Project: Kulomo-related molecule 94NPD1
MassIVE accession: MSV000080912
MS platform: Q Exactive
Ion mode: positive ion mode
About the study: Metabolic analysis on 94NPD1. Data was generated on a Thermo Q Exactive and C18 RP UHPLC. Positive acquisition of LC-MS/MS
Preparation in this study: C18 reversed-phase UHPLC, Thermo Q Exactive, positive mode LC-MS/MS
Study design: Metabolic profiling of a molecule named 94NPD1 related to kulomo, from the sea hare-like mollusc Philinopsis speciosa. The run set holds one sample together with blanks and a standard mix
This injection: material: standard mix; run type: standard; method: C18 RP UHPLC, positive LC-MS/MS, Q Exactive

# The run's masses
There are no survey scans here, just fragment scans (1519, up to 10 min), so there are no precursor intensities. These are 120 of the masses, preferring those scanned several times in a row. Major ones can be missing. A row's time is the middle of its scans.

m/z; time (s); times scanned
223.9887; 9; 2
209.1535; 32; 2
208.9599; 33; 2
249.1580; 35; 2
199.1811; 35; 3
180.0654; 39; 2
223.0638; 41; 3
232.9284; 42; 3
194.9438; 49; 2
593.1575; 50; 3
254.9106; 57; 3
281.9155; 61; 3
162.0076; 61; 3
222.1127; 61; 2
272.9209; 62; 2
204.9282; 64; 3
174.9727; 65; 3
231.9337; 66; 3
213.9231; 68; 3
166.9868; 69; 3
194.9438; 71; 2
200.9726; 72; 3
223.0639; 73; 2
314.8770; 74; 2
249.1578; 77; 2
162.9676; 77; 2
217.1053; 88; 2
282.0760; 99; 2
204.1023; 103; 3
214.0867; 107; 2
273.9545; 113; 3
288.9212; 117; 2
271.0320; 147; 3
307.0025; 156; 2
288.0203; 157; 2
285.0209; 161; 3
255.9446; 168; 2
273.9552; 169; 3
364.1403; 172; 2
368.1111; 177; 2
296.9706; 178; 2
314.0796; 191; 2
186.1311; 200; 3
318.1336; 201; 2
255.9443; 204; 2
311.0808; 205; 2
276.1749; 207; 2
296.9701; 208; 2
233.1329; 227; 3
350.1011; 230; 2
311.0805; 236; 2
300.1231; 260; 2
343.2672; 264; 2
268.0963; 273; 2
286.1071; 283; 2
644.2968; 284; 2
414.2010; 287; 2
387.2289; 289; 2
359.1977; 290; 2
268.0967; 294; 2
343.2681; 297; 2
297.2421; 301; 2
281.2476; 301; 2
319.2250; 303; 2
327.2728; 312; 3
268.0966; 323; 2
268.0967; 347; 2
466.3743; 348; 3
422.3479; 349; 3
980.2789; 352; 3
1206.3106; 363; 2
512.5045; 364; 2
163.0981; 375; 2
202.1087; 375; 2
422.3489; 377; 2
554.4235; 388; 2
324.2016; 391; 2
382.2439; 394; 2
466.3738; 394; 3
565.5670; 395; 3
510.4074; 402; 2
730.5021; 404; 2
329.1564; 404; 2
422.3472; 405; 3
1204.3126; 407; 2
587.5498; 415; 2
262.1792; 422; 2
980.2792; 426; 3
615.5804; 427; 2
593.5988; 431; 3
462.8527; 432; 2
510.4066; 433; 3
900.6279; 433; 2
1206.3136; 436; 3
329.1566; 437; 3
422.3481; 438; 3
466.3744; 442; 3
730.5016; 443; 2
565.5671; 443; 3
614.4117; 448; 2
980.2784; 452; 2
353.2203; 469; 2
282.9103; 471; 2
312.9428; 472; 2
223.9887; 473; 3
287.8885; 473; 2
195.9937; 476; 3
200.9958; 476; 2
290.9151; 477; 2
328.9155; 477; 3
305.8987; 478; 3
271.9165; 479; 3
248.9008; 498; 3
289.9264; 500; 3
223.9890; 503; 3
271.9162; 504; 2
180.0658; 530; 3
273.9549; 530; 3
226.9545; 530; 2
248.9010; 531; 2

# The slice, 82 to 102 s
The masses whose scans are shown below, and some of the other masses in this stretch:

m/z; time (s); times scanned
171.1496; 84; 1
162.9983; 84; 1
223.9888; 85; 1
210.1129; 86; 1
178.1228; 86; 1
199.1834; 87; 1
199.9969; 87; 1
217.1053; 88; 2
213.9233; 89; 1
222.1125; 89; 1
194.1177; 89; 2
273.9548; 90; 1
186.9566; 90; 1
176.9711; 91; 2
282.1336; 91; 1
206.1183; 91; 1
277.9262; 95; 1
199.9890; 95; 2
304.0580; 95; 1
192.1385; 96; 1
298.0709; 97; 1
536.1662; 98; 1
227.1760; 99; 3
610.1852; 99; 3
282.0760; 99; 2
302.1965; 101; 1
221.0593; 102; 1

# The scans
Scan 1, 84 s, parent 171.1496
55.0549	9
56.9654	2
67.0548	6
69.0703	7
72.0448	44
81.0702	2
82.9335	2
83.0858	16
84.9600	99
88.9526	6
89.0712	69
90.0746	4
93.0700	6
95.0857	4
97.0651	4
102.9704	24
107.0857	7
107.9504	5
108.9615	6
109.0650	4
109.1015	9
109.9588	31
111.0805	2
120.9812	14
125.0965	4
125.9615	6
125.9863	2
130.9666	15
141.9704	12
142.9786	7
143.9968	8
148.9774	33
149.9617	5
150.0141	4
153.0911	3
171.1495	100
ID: Ion formula probably C9H19N2O+. This scan alone may not settle the call.

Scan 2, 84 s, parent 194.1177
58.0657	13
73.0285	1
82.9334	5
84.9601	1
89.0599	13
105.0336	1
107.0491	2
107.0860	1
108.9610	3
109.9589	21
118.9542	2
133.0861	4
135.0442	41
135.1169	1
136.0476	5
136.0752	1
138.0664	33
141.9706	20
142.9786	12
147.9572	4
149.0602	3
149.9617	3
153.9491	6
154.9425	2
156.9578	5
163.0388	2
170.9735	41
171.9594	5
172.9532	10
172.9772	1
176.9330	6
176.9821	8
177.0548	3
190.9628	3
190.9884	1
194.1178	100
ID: Ion formula C11H16NO2+; adduct and structure open.

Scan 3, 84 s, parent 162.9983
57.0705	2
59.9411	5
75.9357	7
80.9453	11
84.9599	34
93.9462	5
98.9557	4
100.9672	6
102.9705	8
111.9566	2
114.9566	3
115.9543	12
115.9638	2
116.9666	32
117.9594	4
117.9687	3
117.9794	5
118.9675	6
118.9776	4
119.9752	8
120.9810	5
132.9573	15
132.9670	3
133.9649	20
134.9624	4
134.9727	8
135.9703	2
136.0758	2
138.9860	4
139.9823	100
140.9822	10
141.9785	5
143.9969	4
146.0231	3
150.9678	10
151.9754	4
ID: Reads as inorganic or metal-containing ion.

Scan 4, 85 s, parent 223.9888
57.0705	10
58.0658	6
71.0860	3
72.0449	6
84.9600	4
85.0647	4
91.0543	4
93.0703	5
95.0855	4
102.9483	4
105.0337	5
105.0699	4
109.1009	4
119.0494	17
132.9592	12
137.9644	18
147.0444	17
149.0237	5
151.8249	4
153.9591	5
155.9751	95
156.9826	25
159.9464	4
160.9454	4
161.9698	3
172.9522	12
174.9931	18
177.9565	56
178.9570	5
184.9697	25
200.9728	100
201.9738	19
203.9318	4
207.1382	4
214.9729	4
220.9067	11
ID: Reads as inorganic or metal-containing ion.

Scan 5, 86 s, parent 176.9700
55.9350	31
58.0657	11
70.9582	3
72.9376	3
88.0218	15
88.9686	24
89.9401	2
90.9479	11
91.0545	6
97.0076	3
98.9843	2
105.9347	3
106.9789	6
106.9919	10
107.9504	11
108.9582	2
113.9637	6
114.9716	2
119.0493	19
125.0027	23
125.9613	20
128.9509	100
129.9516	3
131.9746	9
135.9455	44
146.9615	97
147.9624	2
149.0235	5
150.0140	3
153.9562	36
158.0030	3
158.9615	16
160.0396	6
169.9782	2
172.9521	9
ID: Reads as inorganic or metal-containing ion.

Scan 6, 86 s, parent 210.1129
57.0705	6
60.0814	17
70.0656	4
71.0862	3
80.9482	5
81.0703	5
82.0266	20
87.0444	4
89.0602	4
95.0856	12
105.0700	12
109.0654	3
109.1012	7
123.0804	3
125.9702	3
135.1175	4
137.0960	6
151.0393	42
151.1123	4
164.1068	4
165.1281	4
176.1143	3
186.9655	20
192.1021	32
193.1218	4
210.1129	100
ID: Ion formula C11H16NO3+; adduct and structure open.
Peak assignments:
57.0705 C4H9+ (loss of C7H7NO3)
60.0814 C3H10N+ (loss of C8H6O3)
70.0656 C4H8N+ (loss of C7H8O3)
71.0862 C5H11+ (loss of C6H5NO3)
81.0703 C6H9+ (loss of C5H7NO3)
87.0444 C4H7O2+ (loss of C7H9NO)
95.0856 C7H11+ (loss of C4H5NO3)
105.0700 C8H9+ (loss of C3H7NO3)
109.0654 C7H9O+ (loss of C4H7NO2)
109.1012 C8H13+ (loss of C3H3NO3)
123.0804 C8H11O+ (loss of C3H5NO2)
135.1175 C10H15+ (loss of CHNO3)
137.0960 C9H13O+ (loss of C2H3NO2)
151.0393 C8H7O3+ (loss of C3H9N)
151.1123 C10H15O+ (loss of CHNO2)
164.1068 C10H14NO+ (loss of CH2O2)
192.1021 C11H14NO2+ (loss of H2O)
210.1129 C11H16NO3+ precursor

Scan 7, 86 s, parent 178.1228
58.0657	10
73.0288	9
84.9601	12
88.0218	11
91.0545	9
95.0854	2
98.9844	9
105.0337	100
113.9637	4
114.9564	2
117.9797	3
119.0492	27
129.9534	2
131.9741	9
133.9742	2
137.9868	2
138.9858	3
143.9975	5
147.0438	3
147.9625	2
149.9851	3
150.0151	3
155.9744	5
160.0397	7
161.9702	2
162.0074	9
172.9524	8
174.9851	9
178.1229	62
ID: Ion formula probably C11H16NO+. The call may need more than this one scan.
Ranked candidates:
trimethyl(phenacyl)azanium, C[N+](C)(C)CC(=O)c1ccccc1 as [M]+ (28%)
Rebemide, CCN(CC)C(=O)c1ccccc1 as [M+H]+ (9%)
not listed (63%)
Peak assignments:
58.0657 C3H8N+ (loss of C8H8O)
91.0545 C7H7+ (loss of C4H9NO)
105.0337 C7H5O+ (loss of C4H11N)
119.0492 C8H7O+ (loss of C3H9N)
178.1229 C11H16NO+ precursor

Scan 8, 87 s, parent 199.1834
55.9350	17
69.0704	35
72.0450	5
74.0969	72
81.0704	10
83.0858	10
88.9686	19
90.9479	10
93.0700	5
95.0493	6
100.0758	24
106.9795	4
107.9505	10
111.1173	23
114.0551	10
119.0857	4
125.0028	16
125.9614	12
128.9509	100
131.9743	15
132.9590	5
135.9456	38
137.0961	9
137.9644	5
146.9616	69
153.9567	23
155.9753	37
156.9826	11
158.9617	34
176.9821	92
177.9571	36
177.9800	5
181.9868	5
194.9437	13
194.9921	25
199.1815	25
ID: No formula scored well. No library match.

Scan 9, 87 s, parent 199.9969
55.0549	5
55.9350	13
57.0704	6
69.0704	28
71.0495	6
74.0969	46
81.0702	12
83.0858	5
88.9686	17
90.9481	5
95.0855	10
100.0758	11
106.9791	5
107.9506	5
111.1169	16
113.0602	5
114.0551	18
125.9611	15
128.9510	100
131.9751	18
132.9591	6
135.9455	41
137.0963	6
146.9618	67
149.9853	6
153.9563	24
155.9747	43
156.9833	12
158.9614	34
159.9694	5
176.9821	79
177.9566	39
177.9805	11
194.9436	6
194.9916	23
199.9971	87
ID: Reads as inorganic or metal-containing ion.

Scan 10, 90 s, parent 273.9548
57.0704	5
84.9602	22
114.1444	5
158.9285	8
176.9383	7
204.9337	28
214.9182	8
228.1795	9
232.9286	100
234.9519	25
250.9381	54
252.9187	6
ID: Reads as inorganic or metal-containing ion.

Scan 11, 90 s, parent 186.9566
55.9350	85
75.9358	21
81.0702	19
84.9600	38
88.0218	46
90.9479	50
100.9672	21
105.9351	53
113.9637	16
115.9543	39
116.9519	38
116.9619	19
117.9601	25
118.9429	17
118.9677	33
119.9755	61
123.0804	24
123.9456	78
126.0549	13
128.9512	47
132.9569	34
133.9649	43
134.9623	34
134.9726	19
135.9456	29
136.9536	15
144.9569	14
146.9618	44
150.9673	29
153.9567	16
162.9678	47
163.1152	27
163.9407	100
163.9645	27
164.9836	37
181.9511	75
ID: Reads as inorganic or metal-containing ion.

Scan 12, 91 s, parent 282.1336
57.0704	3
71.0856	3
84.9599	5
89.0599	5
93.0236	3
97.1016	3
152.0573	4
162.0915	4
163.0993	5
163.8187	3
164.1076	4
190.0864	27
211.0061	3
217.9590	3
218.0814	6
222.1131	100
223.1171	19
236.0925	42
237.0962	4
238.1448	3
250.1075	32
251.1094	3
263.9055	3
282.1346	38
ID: C14H20NO5+; most likely C14H19NO5 as [M+H]+. No structure assigned.
Ranked candidates for C14H19NO5 [M+H]+:
CCN(C)c1ccc(C(O)(C(=O)OC)C(=O)OC)cc1 (27%)
not listed (73%)
Peak assignments:
89.0599 C4H9O2+ (loss of C10H11NO3)
162.0915 C10H12NO+ (loss of C4H8O4)
164.1076 C10H14NO+ (loss of C4H6O4)
190.0864 C11H12NO2+ (loss of C3H8O3)
218.0814 C12H12NO3+
222.1131 C12H16NO3+ (loss of C2H4O2)
236.0925 C12H14NO4+ (loss of C2H6O)
250.1075 C13H16NO4+ (loss of CH4O)
282.1346 C14H20NO5+ precursor

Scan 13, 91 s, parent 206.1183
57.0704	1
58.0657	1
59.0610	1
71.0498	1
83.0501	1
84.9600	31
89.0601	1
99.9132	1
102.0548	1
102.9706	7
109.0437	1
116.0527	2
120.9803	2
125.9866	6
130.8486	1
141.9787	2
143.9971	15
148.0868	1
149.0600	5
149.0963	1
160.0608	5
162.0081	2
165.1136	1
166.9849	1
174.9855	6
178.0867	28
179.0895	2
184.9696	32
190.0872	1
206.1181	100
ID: Likely calcium adduct ion: CaC6H20N3O2+.

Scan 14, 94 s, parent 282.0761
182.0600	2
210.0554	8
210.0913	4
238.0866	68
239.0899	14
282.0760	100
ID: C16H12NO4+; most likely C16H11NO4 as [M+H]+. No structure assigned.
Peak assignments:
210.0554 C13H8NO2+ (loss of C3H4O2)
210.0913 C14H12NO+ (loss of C2O3)
238.0866 C15H12NO2+ (loss of CO2)
282.0760 C16H12NO4+ precursor

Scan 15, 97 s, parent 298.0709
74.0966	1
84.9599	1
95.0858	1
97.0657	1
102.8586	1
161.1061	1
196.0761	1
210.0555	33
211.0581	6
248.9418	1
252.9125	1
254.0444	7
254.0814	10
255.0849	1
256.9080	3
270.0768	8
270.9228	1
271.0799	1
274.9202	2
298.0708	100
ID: Ion formula probably C16H12NO5+.
Peak assignments:
210.0555 C13H8NO2+ (loss of C3H4O3)
254.0444 C14H8NO4+ (loss of C2H4O)
254.0814 C15H12NO3+ (loss of CO2)
270.0768 C15H12NO4+ (loss of CO)
298.0708 C16H12NO5+ precursor

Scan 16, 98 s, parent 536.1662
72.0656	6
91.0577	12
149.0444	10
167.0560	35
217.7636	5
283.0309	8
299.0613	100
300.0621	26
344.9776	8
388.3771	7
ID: Reads as siloxane background ion.

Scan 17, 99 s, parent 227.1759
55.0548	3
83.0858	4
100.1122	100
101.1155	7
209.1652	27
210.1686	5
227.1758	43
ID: Ion formula C12H23N2O2+; adduct and structure open.
Peak assignments:
100.1122 C6H14N+ (loss of C6H9NO2)
209.1652 C12H21N2O+ (loss of H2O)
227.1758 C12H23N2O2+ precursor

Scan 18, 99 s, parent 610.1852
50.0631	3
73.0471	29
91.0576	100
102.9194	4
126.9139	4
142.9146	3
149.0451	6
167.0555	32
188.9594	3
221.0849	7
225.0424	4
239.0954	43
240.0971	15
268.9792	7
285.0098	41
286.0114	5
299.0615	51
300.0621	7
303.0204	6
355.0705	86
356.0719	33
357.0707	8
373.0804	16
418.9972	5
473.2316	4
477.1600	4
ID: Reads as siloxane background ion.

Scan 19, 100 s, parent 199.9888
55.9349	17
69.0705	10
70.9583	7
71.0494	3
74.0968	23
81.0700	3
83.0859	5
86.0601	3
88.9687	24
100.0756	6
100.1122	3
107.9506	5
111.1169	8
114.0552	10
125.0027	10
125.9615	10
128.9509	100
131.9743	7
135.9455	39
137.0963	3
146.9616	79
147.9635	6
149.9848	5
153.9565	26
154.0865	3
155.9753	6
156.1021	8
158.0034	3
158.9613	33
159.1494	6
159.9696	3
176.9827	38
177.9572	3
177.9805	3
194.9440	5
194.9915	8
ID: Reads as inorganic or metal-containing ion.

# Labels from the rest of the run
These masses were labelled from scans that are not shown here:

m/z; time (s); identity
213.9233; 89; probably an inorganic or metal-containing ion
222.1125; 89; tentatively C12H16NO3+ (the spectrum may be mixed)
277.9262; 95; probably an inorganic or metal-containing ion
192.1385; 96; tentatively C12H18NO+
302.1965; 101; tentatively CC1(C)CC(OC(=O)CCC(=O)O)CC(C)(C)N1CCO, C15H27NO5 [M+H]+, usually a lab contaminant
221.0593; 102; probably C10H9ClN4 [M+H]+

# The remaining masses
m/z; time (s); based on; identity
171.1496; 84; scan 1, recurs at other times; tentatively C9H19N2O+ (perhaps background, or a peak's tail)
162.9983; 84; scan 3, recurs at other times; probably an inorganic or metal-containing ion (perhaps background, or a peak's tail)
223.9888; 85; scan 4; probably an inorganic or metal-containing ion
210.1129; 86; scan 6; C11H16NO3+
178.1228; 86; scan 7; tentatively C11H16NO+
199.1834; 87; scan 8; not assigned
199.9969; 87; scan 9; probably an inorganic or metal-containing ion
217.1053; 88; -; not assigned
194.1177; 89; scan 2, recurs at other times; probably C11H16NO2+ (perhaps background, or a peak's tail)
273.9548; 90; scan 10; probably an inorganic or metal-containing ion
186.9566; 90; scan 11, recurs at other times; probably an inorganic or metal-containing ion (perhaps background, or a peak's tail)
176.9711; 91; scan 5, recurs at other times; probably an inorganic or metal-containing ion (perhaps background, or a peak's tail)
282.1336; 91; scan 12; probably C14H19NO5 [M+H]+
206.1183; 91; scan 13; probably a calcium adduct ion
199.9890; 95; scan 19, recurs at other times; probably an inorganic or metal-containing ion (perhaps background, or a peak's tail)
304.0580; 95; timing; probably [M+Na]+ of the molecule that gives 282.0760 (C16H11NO4)
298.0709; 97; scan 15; tentatively C16H12NO5+
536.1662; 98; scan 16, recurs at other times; probably a siloxane background ion (perhaps background, or a peak's tail)
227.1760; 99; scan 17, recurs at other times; C12H23N2O2+ (perhaps background, or a peak's tail)
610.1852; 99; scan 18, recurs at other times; probably a siloxane background ion (perhaps background, or a peak's tail)
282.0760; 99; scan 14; probably C16H11NO4 [M+H]+

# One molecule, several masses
- At 99 s, 2 masses probably come from one molecule, C16H11NO4: 282.0760 [M+H]+ and 304.0580 [M+Na]+.